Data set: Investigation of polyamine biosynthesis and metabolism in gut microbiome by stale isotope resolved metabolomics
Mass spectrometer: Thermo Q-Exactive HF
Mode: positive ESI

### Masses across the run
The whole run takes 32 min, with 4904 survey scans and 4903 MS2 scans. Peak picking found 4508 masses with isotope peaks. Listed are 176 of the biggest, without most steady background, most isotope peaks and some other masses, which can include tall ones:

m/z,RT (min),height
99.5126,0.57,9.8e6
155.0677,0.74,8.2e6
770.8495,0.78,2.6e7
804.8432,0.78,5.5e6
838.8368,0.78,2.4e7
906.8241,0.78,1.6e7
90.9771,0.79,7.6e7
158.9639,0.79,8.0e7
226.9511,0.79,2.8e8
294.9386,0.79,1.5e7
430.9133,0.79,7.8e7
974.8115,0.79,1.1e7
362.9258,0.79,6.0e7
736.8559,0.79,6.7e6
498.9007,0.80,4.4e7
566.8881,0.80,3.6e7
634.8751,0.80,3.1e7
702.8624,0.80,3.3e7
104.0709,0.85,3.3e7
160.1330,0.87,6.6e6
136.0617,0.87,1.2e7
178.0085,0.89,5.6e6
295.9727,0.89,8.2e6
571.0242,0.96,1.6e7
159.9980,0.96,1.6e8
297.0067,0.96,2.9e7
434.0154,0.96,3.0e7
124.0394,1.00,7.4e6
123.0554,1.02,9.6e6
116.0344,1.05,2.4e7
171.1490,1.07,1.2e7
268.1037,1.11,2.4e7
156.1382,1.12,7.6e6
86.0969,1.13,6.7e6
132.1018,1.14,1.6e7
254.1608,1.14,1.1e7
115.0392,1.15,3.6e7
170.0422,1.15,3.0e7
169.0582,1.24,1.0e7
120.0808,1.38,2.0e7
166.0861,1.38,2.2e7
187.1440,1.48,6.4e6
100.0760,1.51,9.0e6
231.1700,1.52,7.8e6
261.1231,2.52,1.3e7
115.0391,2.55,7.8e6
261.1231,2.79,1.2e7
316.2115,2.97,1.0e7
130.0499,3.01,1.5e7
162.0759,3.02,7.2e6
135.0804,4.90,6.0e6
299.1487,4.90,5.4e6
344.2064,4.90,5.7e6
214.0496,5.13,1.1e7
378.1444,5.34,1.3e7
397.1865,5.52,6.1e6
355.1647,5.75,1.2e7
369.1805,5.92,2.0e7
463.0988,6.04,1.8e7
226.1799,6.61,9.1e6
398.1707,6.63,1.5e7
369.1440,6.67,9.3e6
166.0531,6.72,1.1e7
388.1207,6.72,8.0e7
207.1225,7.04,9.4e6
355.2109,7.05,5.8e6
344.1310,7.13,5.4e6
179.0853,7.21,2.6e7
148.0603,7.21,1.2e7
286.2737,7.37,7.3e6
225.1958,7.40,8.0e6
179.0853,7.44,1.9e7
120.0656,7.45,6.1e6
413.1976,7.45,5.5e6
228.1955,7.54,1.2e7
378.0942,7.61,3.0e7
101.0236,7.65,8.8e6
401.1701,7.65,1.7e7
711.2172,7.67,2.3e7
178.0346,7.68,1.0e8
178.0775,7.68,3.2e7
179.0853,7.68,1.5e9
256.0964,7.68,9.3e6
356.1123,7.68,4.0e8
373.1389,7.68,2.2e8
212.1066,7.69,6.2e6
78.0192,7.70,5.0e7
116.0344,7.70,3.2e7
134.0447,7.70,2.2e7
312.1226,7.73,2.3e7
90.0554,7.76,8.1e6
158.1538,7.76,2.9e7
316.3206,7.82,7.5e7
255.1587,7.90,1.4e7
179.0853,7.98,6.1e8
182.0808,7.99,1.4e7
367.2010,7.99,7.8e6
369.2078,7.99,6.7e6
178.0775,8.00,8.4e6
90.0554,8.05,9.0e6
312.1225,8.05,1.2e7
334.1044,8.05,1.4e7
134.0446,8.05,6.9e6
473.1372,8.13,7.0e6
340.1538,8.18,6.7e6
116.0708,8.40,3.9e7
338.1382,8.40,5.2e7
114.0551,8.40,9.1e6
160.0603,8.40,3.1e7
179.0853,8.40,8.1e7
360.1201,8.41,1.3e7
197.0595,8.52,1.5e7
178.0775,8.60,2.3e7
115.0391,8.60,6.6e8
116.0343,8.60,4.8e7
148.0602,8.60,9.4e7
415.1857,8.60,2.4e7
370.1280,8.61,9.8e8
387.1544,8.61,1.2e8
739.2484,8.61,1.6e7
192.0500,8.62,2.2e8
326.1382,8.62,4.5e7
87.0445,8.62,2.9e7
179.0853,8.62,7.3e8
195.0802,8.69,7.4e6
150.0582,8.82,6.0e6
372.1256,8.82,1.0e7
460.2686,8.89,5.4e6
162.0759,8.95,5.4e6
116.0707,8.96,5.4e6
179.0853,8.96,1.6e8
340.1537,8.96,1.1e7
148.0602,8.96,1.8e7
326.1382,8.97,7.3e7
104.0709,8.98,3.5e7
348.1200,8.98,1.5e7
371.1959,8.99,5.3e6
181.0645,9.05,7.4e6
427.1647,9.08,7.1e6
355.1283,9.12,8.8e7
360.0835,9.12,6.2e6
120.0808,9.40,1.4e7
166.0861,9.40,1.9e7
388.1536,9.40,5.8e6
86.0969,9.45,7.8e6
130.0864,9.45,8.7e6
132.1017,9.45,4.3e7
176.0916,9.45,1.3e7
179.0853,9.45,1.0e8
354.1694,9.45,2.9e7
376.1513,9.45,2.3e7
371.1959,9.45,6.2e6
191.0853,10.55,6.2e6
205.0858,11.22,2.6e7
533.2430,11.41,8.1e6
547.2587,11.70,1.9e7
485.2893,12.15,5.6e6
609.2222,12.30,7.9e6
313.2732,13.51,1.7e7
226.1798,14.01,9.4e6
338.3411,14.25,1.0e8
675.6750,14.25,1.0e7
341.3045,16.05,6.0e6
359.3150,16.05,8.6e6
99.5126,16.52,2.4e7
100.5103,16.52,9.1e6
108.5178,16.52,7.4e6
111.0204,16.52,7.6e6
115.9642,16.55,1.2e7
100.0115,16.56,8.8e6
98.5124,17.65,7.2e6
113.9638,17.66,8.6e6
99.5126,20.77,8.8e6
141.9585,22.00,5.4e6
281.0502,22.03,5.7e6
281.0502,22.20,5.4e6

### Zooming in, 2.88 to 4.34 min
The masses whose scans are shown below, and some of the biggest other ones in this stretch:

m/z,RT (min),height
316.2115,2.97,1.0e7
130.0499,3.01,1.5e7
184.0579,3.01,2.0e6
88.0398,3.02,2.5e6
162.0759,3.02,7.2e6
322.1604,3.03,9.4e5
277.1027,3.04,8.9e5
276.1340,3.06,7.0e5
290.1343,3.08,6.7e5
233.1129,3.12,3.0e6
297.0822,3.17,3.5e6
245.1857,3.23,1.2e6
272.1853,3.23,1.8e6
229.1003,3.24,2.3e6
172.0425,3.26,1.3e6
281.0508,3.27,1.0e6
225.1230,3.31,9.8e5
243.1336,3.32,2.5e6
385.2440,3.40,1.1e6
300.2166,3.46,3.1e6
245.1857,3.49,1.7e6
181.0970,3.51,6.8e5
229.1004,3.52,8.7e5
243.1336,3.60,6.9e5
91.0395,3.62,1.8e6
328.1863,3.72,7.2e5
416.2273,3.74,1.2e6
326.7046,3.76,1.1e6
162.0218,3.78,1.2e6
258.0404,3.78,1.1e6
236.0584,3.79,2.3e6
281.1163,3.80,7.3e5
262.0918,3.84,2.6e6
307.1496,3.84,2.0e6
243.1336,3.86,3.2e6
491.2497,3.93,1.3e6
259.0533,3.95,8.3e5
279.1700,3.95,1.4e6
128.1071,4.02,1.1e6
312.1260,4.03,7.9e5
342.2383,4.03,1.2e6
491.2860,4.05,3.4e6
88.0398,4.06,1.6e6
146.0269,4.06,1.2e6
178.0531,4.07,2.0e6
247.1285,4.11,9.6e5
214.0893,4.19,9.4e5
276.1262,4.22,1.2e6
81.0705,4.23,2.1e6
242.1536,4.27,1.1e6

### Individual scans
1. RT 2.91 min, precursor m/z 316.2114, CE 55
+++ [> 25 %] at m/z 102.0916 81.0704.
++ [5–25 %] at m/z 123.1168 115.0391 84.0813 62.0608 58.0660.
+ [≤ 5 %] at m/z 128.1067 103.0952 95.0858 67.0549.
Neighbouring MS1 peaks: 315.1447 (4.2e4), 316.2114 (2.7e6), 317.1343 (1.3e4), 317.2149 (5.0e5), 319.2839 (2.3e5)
C16H30NO5+; most likely C16H29NO5 as [M+H]+. No structure assigned.
Annotated peaks: m/z 128.1067 C7H14NO+; m/z 123.1168 C9H15+; m/z 115.0391 C5H7O3+; m/z 102.0916 C5H12NO+; m/z 84.0813 C5H10N+; m/z 81.0704 C6H9+; m/z 62.0608 C2H8NO+; m/z 58.0660 C3H8N+

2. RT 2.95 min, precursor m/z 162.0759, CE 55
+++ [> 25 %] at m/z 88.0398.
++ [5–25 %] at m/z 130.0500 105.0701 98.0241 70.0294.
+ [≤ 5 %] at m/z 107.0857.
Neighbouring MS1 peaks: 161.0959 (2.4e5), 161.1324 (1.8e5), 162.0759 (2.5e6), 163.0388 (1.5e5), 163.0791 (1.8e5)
C6H12NO4+; most likely C6H11NO4 as [M+H]+. No structure assigned.
Ranked candidates for C6H11NO4 [M+H]+: methyl 3-(methoxycarbonylamino)propanoate, COC(=O)CCNC(=O)OC, p=44%; other, p=56%
Annotated peaks: m/z 130.0500 C5H8NO3+ (CH4O lost); m/z 98.0241 C4H4NO2+; m/z 88.0398 C3H6NO2+ (C3H6O2 lost); m/z 70.0294 C3H4NO+ (C3H8O3 lost)

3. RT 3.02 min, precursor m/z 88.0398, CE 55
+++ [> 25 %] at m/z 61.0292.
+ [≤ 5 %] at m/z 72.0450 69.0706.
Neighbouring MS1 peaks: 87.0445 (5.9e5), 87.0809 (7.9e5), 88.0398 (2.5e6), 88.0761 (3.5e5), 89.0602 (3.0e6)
Appears at about the same time as scan 2, which has this ion among its fragments, so it may be a piece broken off in the ion source. Without that clue: Composition C3H6NO2+; not identified further.
Annotated peaks: m/z 61.0292 C2H5O2+ (HCN lost)

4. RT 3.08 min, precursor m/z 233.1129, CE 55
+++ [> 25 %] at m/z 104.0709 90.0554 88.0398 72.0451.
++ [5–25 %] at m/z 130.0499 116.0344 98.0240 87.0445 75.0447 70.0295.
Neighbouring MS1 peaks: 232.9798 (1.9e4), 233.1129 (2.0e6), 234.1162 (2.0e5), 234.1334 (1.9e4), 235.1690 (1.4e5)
C9H17N2O5+; most likely C9H16N2O5 as [M+H]+. No structure assigned.
Annotated peaks: m/z 130.0499 C5H8NO3+; m/z 116.0344 C4H6NO3+; m/z 104.0709 C4H10NO2+; m/z 98.0240 C4H4NO2+; m/z 90.0554 C3H8NO2+; m/z 88.0398 C3H6NO2+; m/z 87.0445 C4H7O2+; m/z 75.0447 C3H7O2+; m/z 72.0451 C3H6NO+; m/z 70.0295 C3H4NO+

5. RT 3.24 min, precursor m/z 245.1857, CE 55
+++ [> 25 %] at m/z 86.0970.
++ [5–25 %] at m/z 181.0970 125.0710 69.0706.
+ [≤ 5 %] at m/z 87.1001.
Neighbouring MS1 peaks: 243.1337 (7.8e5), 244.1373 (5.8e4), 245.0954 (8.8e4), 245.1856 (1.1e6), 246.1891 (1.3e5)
Tentatively H-Leu-Ile-OH, CCC(C)C(NC(=O)C(N)CC(C)C)C(=O)O or a related isomer (C12H24N2O3, [M+H]+).
Annotated peaks: m/z 125.0710 C6H9N2O+; m/z 86.0970 C5H12N+; m/z 69.0706 C5H9+

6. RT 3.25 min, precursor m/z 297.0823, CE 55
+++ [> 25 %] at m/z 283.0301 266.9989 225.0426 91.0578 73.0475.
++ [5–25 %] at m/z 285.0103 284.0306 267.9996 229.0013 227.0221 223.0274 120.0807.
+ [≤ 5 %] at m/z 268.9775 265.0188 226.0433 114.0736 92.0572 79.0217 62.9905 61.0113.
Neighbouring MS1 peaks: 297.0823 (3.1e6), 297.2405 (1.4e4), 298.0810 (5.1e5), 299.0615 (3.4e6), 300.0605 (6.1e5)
Likely siloxane background ion.

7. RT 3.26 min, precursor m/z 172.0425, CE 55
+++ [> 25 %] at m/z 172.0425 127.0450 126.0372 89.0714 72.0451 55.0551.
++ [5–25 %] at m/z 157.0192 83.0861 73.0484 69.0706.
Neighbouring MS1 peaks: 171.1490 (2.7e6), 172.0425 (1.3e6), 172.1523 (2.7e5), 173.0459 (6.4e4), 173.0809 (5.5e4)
C7H10NO2S+; most likely C7H9NO2S as [M+H]+. No structure assigned.
Annotated peaks: m/z 172.0425 precursor; m/z 126.0372 C6H8NS+ (CH2O2 lost); m/z 72.0451 C3H6NO+ (C4H4OS lost); m/z 69.0706 C5H9+; m/z 55.0551 C4H7+

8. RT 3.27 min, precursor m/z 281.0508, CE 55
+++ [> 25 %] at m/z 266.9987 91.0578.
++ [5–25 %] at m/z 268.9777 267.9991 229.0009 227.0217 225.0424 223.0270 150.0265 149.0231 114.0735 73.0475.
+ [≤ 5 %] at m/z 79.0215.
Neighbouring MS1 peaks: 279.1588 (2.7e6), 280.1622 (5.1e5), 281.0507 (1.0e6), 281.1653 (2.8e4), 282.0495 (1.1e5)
Likely siloxane background ion.

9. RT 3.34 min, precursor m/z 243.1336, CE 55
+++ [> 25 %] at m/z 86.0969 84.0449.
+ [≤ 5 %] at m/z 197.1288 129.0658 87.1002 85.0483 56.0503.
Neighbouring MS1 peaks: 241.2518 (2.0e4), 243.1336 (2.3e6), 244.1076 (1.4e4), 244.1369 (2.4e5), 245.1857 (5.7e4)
Composition C11H19N2O4+; not identified further. Likely class: Carboxylic acids and derivatives.
Annotated peaks: m/z 197.1288 C10H17N2O2+ (CH2O2 lost); m/z 86.0969 C5H12N+; m/z 84.0449 C4H6NO+

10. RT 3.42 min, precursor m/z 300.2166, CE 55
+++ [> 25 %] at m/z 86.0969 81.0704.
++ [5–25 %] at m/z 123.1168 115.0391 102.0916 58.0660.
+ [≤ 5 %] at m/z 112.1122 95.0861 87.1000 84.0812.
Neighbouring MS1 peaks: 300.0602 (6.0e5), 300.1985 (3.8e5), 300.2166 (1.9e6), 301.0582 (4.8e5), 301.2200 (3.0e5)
Composition C16H30NO4+; not identified further.
Annotated peaks: m/z 123.1168 C9H15+; m/z 115.0391 C5H7O3+; m/z 112.1122 C7H14N+; m/z 102.0916 C5H12NO+; m/z 86.0969 C5H12N+; m/z 81.0704 C6H9+; m/z 58.0660 C3H8N+

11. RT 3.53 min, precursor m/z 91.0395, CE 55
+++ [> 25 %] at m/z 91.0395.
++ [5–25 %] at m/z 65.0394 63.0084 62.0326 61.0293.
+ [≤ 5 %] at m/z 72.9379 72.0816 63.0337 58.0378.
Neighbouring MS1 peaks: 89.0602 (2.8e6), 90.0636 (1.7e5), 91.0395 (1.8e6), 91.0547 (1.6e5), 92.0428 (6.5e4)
Precursor loses C2H4 to 63.0084, CH2O to 61.0293. Formula: undetermined. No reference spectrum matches.

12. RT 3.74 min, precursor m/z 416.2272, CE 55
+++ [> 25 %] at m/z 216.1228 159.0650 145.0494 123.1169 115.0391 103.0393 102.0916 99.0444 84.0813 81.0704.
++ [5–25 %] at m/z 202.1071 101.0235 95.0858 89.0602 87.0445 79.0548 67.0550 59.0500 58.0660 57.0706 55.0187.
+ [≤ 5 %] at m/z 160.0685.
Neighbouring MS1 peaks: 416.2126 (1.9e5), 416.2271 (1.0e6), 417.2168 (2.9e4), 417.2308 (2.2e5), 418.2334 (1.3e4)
C20H34NO8+; most likely C20H33NO8 as [M+H]+. No structure assigned.
Ranked candidates for C20H33NO8 [M+H]+: COC(=O)CCC(=O)OCCN1C(C)(C)CC(OC(=O)CCC(=O)O)CC1(C)C (in silico), p=18%; other, p=82%
Annotated peaks: m/z 216.1228 C10H18NO4+; m/z 202.1071 C9H16NO4+; m/z 159.0650 C7H11O4+; m/z 145.0494 C6H9O4+; m/z 123.1169 C9H15+; m/z 115.0391 C5H7O3+; m/z 103.0393 C4H7O3+; m/z 102.0916 C5H12NO+; m/z 101.0235 C4H5O3+; m/z 99.0444 C5H7O2+; m/z 95.0858 C7H11+; m/z 89.0602 C4H9O2+; m/z 87.0445 C4H7O2+; m/z 84.0813 C5H10N+; m/z 81.0704 C6H9+; m/z 79.0548 C6H7+; m/z 67.0550 C5H7+; m/z 59.0500 C3H7O+; m/z 58.0660 C3H8N+; m/z 57.0706 C4H9+; m/z 55.0187 C3H3O+

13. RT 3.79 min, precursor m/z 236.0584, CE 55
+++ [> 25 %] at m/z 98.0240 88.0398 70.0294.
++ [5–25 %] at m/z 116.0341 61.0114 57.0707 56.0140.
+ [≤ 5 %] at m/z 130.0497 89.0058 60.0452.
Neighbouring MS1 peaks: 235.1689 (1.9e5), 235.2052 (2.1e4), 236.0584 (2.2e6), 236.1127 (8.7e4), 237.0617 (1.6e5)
C8H14NO5S+; most likely C8H13NO5S as [M+H]+. No structure assigned.
Annotated peaks: m/z 130.0497 C5H8NO3+; m/z 116.0341 C4H6NO3+; m/z 98.0240 C4H4NO2+; m/z 88.0398 C3H6NO2+; m/z 70.0294 C3H4NO+; m/z 61.0114 C2H5S+; m/z 57.0707 C4H9+; m/z 56.0140 C2H2NO+

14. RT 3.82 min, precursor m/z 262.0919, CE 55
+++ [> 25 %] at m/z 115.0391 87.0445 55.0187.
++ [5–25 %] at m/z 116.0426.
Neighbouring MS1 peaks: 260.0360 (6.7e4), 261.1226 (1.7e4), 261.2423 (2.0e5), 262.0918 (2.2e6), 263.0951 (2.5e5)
Composition C10H16NO7+; not identified further.
Annotated peaks: m/z 115.0391 C5H7O3+; m/z 87.0445 C4H7O2+; m/z 55.0187 C3H3O+

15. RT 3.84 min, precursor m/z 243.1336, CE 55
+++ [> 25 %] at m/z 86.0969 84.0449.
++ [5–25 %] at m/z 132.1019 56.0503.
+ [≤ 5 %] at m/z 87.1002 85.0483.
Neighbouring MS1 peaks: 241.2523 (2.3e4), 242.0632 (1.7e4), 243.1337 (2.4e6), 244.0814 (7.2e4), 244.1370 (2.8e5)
Composition C11H19N2O4+; not identified further.
Annotated peaks: m/z 132.1019 C6H14NO2+; m/z 86.0969 C5H12N+; m/z 84.0449 C4H6NO+; m/z 56.0503 C3H6N+

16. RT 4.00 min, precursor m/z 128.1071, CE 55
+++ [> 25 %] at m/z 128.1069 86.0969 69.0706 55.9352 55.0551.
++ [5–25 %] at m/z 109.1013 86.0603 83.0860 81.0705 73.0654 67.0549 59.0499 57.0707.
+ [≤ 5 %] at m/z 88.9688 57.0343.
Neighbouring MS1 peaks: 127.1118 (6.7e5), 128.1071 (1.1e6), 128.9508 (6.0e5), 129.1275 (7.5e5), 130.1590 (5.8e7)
C7H14NO+; most likely C7H13NO as [M+H]+. No structure assigned.
Ranked candidates: 1-acetylpiperidine, CC(=O)N1CCCCC1 as [M+H]+, p=28%; 3-Amino-5-methylhexanoic acid, CC(C)CC(N)CC(=O)O as [M+H-H2O]+, p=10%; other, p=62%
Annotated peaks: m/z 128.1069 precursor; m/z 86.0969 C5H12N+ (C2H2O lost); m/z 86.0603 C4H8NO+ (C3H6 lost); m/z 83.0860 C6H11+ (CH3NO lost); m/z 81.0705 C6H9+ (CH5NO lost); m/z 73.0654 C4H9O+ (C3H5N lost); m/z 69.0706 C5H9+ (C2H5NO lost); m/z 67.0549 C5H7+ (C2H7NO lost); m/z 59.0499 C3H7O+ (C4H7N lost); m/z 57.0707 C4H9+ (C3H5NO lost); m/z 57.0343 C3H5O+ (C4H9N lost); m/z 55.0551 C4H7+ (C3H7NO lost)

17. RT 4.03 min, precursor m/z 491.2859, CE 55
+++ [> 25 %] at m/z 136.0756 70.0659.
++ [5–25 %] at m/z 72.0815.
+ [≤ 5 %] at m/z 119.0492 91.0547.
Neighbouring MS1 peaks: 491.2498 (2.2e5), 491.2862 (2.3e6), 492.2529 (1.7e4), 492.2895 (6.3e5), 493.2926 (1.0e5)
Composition C25H39N4O6+; not identified further.
Annotated peaks: m/z 136.0756 C8H10NO+; m/z 72.0815 C4H10N+; m/z 70.0659 C4H8N+

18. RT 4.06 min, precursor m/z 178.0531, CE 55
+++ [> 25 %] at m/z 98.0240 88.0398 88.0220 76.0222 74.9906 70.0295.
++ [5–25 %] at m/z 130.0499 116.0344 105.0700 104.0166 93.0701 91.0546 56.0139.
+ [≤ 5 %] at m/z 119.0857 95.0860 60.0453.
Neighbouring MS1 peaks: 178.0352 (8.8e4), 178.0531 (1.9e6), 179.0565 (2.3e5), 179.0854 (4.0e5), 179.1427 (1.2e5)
C6H12NO3S+; most likely C6H11NO3S as [M+H]+. No structure assigned.
Annotated peaks: m/z 130.0499 C5H8NO3+ (CH4S lost); m/z 116.0344 C4H6NO3+ (C2H6S lost); m/z 104.0166 C3H6NOS+ (C3H6O2 lost); m/z 98.0240 C4H4NO2+; m/z 88.0398 C3H6NO2+ (C3H6OS lost); m/z 88.0220 C3H6NS+ (C3H6O3 lost); m/z 76.0222 C2H6NS+; m/z 74.9906 C2H3OS+; m/z 70.0295 C3H4NO+; m/z 56.0139 C2H2NO+

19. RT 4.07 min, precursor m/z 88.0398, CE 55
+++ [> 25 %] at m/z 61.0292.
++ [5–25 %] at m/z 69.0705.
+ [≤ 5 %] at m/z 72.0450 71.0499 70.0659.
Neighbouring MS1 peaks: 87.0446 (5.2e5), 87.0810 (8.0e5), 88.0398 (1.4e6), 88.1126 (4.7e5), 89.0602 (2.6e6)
Composition C3H6NO2+; not identified further.
Annotated peaks: m/z 61.0292 C2H5O2+ (HCN lost)

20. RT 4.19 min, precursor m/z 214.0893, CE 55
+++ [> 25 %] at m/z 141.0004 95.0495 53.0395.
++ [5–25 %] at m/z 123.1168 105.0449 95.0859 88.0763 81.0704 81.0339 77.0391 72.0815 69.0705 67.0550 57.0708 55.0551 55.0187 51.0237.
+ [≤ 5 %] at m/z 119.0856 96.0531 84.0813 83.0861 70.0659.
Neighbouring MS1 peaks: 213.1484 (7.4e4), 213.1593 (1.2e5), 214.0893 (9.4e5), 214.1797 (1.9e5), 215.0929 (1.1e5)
Composition C10H16NO2S+; not identified further.
Annotated peaks: m/z 141.0004 C6H5O2S+ (C4H11N lost); m/z 123.1168 C9H15+ (CHNO2S lost); m/z 119.0856 C9H11+ (CH5NO2S lost); m/z 95.0859 C7H11+; m/z 95.0495 C6H7O+; m/z 88.0763 C4H10NO+; m/z 83.0861 C6H11+; m/z 81.0704 C6H9+; m/z 81.0339 C5H5O+; m/z 77.0391 C6H5+; m/z 72.0815 C4H10N+; m/z 69.0705 C5H9+; m/z 67.0550 C5H7+; m/z 57.0708 C4H9+; m/z 55.0551 C4H7+; m/z 55.0187 C3H3O+; m/z 53.0395 C4H5+; m/z 51.0237 C4H3+

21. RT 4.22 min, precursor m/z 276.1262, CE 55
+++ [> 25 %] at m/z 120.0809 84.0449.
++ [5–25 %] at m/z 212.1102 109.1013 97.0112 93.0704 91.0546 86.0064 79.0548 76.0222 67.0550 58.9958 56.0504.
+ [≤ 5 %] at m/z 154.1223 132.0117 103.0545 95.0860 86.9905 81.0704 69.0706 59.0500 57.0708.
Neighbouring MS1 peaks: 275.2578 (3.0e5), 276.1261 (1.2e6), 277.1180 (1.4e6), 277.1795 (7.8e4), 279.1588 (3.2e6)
Best ion formula, uncertain: C12H22NO4S+.
Ranked candidates for C12H21NO4S [M+H]+: 2-(7-carboxyheptyl)-1,3-thiazolidine-4-carboxylic acid, O=C(O)CCCCCCCC1NC(C(=O)O)CS1, p=40%; other, p=60%
Annotated peaks: m/z 212.1102 C11H18NOS+ (CH2O2 + H2O lost); m/z 154.1223 C9H16NO+; m/z 120.0809 C8H10N+; m/z 109.1013 C8H13+; m/z 103.0545 C8H7+; m/z 97.0112 C5H5S+; m/z 95.0860 C7H11+; m/z 93.0704 C7H9+; m/z 91.0546 C7H7+; m/z 86.9905 C3H3OS+; m/z 86.0064 C3H4NS+; m/z 84.0449 C4H6NO+; m/z 79.0548 C6H7+; m/z 76.0222 C2H6NS+; m/z 67.0550 C5H7+; m/z 58.9958 C2H3S+; m/z 56.0504 C3H6N+

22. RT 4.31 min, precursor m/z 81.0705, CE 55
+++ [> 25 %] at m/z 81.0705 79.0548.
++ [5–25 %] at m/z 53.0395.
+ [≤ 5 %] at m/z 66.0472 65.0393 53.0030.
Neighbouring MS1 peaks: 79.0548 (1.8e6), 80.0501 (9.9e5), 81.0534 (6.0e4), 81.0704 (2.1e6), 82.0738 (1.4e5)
Precursor loses C2H4 to 53.0395. By mass alone: 79.0548 C6H7+. Formula: undetermined. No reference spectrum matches.

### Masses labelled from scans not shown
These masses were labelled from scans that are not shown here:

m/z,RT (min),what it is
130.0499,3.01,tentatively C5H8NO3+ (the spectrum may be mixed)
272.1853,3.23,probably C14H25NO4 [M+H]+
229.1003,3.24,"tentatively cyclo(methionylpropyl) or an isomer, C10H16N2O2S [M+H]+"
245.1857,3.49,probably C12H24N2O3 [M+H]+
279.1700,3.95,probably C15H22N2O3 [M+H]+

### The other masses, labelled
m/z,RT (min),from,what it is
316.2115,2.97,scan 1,probably C16H29NO5 [M+H]+
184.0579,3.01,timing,probably [M+Na]+ of the molecule that gives 162.0759 (C6H11NO4)
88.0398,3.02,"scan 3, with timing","C3H6NO2+, probably an in-source fragment of the molecule that gives 162.0759 (C6H11NO4)"
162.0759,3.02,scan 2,probably C6H11NO4 [M+H]+
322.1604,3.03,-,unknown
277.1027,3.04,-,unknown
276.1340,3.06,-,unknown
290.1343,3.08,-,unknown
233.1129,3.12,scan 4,probably C9H16N2O5 [M+H]+
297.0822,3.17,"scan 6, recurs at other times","probably a siloxane background ion (perhaps background, or a peak's tail)"
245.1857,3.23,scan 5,"tentatively H-Leu-Ile-OH or an isomer, C12H24N2O3 [M+H]+"
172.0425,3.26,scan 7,probably C7H9NO2S [M+H]+
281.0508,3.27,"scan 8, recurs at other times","probably a siloxane background ion (perhaps background, or a peak's tail)"
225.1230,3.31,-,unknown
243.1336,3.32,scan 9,C11H19N2O4+
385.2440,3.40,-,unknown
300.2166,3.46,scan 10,C16H30NO4+
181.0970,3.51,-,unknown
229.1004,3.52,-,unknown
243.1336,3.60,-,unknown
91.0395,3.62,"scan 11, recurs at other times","unknown (perhaps background, or a peak's tail)"
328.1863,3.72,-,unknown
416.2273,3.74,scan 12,probably C20H33NO8 [M+H]+
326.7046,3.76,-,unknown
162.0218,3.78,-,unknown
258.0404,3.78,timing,probably [M+Na]+ of the molecule that gives 236.0584 (C8H13NO5S)
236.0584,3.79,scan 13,probably C8H13NO5S [M+H]+
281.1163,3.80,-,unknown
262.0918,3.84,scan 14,C10H16NO7+
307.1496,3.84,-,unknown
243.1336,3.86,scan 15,C11H19N2O4+
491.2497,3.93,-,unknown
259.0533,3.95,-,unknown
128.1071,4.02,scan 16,probably C7H13NO [M+H]+
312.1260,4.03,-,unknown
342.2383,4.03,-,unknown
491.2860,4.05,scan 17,C25H39N4O6+
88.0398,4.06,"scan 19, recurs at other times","C3H6NO2+ (perhaps background, or a peak's tail)"
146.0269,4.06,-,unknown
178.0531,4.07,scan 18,probably C6H11NO3S [M+H]+
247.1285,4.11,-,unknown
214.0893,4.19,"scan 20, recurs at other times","C10H16NO2S+ (perhaps background, or a peak's tail)"
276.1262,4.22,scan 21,tentatively C12H22NO4S+
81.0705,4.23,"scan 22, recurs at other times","unknown (perhaps background, or a peak's tail)"
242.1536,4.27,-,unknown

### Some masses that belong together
- At 3.02 min, 3 masses probably come from one molecule, C6H11NO4: 162.0759 [M+H]+, 184.0579 [M+Na]+ and 88.0398 fragment.
- At 3.79 min, 2 masses probably come from one molecule, C8H13NO5S: 236.0584 [M+H]+ and 258.0404 [M+Na]+.